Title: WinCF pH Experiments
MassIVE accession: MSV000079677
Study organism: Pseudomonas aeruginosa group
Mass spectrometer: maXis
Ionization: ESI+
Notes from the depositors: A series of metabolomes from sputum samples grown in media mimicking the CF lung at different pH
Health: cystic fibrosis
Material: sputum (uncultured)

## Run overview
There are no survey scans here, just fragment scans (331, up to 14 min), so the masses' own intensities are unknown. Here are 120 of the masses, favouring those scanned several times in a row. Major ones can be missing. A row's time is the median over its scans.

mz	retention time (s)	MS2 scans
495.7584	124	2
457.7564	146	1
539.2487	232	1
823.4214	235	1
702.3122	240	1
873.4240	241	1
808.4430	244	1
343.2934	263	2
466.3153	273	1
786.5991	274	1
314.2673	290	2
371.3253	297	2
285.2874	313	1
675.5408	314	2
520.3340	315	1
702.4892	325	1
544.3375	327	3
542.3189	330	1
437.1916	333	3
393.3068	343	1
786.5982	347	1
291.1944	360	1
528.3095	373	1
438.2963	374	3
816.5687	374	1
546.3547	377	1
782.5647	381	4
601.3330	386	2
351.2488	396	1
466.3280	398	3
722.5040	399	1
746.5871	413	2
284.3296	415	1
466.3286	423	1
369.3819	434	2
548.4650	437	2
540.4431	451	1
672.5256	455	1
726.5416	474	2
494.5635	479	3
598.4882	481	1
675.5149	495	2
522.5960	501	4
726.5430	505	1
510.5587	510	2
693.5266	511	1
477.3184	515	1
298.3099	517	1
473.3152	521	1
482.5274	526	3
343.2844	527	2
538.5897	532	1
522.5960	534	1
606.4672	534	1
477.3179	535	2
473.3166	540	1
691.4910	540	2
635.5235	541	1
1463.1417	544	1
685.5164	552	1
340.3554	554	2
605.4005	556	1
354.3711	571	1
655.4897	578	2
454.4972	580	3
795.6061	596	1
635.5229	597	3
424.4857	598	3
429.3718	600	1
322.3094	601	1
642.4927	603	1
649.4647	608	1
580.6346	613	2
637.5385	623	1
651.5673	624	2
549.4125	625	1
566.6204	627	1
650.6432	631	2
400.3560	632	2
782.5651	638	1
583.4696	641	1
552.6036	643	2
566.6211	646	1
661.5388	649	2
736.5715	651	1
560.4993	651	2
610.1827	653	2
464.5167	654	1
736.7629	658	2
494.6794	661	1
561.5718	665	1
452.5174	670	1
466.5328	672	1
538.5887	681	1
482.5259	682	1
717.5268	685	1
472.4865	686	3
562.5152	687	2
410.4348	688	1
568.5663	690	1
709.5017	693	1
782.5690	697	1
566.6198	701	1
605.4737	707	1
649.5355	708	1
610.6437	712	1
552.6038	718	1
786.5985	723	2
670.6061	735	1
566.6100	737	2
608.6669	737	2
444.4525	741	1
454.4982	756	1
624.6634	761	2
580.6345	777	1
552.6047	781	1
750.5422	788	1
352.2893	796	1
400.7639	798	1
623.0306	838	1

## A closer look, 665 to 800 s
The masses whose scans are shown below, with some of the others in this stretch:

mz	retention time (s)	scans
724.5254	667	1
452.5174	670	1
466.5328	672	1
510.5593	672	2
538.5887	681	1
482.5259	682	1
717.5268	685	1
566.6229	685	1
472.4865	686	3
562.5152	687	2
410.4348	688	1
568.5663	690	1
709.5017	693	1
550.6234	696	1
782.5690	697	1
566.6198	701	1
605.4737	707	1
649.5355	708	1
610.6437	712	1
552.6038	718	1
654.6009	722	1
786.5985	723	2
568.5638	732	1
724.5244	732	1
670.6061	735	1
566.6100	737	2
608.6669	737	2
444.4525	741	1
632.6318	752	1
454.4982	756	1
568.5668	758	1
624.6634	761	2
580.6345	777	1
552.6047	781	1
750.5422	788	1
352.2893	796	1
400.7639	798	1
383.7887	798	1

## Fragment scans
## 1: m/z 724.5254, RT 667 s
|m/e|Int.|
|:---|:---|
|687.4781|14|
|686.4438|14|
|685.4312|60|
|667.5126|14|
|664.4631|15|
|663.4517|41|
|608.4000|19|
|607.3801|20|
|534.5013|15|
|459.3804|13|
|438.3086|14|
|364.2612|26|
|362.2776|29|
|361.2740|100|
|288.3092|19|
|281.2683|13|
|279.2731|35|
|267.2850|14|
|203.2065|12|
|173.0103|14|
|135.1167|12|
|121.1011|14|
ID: Ion formula probably C41H75NO7P+. Some main peaks are unassigned, so the spectrum may be mixed.

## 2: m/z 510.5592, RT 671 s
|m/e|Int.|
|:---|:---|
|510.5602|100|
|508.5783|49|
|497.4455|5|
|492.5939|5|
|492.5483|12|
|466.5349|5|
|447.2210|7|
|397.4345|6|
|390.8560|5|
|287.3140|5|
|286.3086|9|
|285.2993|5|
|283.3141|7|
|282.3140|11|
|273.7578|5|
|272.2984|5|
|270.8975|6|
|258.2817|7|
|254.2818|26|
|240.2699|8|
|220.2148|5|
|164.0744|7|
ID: Composition C34H72NO+; not identified further. A better scan would help confirm this.

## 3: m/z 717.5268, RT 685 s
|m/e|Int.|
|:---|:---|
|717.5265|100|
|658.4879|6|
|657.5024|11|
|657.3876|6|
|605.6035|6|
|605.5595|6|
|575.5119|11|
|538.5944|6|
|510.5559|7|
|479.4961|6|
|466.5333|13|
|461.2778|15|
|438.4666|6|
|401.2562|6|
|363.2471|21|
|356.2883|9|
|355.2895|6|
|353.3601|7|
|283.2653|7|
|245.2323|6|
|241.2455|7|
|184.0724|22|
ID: Precursor loses C2H4O2 to 657.5024. Formula: undetermined. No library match.

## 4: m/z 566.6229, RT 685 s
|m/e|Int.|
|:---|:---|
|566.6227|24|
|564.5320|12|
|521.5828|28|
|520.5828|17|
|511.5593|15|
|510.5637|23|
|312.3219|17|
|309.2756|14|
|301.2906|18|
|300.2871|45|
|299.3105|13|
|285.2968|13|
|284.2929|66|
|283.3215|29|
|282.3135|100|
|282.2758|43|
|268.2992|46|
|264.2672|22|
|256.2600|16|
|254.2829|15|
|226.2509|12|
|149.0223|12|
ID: Ion formula probably C38H80NO+.

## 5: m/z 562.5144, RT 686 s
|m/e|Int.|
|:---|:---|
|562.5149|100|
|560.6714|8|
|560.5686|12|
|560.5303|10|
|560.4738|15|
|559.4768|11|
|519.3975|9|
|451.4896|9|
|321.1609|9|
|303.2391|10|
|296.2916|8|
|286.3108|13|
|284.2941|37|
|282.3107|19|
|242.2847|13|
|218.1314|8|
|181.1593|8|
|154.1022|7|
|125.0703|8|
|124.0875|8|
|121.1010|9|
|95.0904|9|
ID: Small ions: 121.1010 C9H13+. Formula: undetermined. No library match.

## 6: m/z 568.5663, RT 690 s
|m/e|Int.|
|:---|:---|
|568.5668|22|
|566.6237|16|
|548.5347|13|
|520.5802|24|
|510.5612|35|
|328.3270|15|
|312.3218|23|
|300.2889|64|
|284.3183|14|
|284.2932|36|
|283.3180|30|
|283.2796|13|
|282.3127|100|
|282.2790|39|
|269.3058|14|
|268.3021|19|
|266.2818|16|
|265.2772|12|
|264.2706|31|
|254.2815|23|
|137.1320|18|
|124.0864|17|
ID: Small ions: 137.1320 C10H17+, 124.0864 C6H10N3+. Formula: undetermined. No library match.

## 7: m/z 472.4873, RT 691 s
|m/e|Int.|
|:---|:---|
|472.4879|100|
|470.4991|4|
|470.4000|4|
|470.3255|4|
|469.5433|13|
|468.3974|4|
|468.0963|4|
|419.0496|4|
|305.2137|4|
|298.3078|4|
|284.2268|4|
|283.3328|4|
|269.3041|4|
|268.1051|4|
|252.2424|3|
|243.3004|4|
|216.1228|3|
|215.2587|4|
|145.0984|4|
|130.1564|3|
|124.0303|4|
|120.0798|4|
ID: Formula: undetermined. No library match.

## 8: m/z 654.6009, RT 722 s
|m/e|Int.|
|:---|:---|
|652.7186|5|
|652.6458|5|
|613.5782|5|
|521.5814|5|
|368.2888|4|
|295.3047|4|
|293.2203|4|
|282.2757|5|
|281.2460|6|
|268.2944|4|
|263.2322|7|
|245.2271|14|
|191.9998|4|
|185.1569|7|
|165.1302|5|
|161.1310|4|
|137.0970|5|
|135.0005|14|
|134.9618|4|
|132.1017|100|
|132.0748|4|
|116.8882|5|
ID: Formula candidates: C40H80NO5+, score 0.42. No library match.

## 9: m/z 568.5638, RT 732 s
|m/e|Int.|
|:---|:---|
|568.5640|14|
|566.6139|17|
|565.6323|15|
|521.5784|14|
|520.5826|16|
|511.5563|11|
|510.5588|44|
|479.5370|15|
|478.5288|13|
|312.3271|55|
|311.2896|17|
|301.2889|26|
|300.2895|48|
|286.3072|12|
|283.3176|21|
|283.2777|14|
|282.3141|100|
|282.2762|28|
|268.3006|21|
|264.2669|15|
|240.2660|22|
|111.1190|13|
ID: Formula candidates: C36H74NO3+, score 0.27. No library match.

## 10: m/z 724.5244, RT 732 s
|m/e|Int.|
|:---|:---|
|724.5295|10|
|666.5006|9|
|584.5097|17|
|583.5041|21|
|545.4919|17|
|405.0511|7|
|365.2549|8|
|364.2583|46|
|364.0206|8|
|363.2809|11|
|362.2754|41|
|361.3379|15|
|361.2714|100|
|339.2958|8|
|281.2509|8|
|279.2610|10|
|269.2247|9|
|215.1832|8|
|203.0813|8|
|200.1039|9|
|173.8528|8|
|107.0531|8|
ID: C41H75NO7P+; most likely C41H74NO7P as [M+H]+. No structure assigned.
Annotated peaks:
  m/z 200.1039 C6H19NO4P+
  m/z 269.2247 C20H29+
  m/z 361.2714 C23H37O3+
  m/z 364.2583 C18H39NO4P+
  m/z 545.4919 C36H65O3+
  m/z 583.5041 C39H67O3+
  m/z 724.5295 precursor

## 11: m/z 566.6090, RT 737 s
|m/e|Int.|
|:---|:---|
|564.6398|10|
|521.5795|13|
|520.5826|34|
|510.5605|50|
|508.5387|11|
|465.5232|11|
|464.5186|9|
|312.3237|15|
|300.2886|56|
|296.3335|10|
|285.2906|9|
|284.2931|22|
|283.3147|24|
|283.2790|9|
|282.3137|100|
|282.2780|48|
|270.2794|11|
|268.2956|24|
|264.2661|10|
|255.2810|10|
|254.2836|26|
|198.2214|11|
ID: Formula: undetermined. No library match.

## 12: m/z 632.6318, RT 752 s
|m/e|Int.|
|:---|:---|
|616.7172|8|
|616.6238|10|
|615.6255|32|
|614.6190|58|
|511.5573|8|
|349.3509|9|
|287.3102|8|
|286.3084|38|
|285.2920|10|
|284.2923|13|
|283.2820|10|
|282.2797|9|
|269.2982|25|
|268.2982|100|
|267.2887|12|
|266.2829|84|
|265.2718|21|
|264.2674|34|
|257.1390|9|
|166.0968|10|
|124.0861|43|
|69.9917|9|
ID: Level 3: Cer 18:1;O2/24:0 | C42H83NO3 | [M+H-H2O]+. Double-bond positions are not determined.
Annotated peaks:
  m/z 69.9917 C2NO2+
  m/z 264.2674 C18H34N+
  m/z 266.2829 C18H36N+
  m/z 268.2982 C18H38N+
  m/z 282.2797 C18H36NO+
  m/z 286.3084 C18H40NO+
  m/z 614.6190 C42H80NO+ (loss of H2O)

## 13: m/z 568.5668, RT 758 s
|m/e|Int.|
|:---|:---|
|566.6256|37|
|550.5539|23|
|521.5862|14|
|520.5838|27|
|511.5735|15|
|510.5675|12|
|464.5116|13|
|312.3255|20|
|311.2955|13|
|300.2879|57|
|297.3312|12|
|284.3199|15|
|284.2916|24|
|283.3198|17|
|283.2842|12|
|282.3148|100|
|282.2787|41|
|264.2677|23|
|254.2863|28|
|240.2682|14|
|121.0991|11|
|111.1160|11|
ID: Composition C36H74NO3+; not identified further.
Annotated peaks:
  m/z 111.1160 C8H15+
  m/z 240.2682 C16H34N+
  m/z 264.2677 C18H34N+
  m/z 282.2787 C18H36NO+
  m/z 282.3148 C19H40N+
  m/z 300.2879 C18H38NO2+
  m/z 311.2955 C20H39O2+
  m/z 312.3255 C20H42NO+
  m/z 550.5539 C36H72NO2+ (loss of H2O)

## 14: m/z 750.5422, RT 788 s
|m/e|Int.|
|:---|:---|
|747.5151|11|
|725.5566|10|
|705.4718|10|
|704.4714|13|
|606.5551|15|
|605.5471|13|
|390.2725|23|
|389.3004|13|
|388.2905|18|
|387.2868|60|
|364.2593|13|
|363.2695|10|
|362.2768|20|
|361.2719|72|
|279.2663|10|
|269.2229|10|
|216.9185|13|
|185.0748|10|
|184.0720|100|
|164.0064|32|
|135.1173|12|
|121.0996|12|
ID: Composition C43H77NO7P+; not identified further.
Annotated peaks:
  m/z 135.1173 C10H15+
  m/z 279.2663 C19H35O+
  m/z 361.2719 C23H37O3+
  m/z 363.2695 C26H35O+
  m/z 364.2593 C18H39NO4P+
  m/z 387.2868 C25H39O3+
  m/z 605.5471 C39H73O4+

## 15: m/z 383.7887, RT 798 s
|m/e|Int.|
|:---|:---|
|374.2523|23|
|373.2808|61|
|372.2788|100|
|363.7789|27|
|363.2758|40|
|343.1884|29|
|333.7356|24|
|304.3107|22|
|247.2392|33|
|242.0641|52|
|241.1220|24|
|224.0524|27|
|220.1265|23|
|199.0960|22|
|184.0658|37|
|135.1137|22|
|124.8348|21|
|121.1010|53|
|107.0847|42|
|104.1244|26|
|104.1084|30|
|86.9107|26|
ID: Small ions: 121.1010 C9H13+, 107.0847 C8H11+. Formula: undetermined. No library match.

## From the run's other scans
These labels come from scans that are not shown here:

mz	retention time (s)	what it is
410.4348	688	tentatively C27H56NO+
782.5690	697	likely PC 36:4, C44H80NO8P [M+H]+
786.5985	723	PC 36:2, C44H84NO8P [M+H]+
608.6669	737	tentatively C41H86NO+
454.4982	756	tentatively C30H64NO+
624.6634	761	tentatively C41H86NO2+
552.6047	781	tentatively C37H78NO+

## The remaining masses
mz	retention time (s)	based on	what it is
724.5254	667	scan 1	tentatively C41H75NO7P+ (the spectrum may be mixed)
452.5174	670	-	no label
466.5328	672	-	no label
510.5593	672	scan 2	probably C34H72NO+
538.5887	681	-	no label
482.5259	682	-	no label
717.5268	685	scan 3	no label
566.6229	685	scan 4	tentatively C38H80NO+
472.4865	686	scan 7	no label
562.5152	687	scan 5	no label
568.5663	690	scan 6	no label
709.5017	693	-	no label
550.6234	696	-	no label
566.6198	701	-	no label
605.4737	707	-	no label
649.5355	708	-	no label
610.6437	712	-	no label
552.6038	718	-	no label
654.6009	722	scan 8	no label
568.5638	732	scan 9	no label
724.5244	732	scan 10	probably C41H74NO7P [M+H]+
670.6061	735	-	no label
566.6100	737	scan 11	no label
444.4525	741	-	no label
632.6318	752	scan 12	Cer 18:1;O2/24:0, C42H83NO3 [M+H-H2O]+
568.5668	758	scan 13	C36H74NO3+
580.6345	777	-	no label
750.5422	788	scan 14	C43H77NO7P+
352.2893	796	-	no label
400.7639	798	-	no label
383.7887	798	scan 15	no label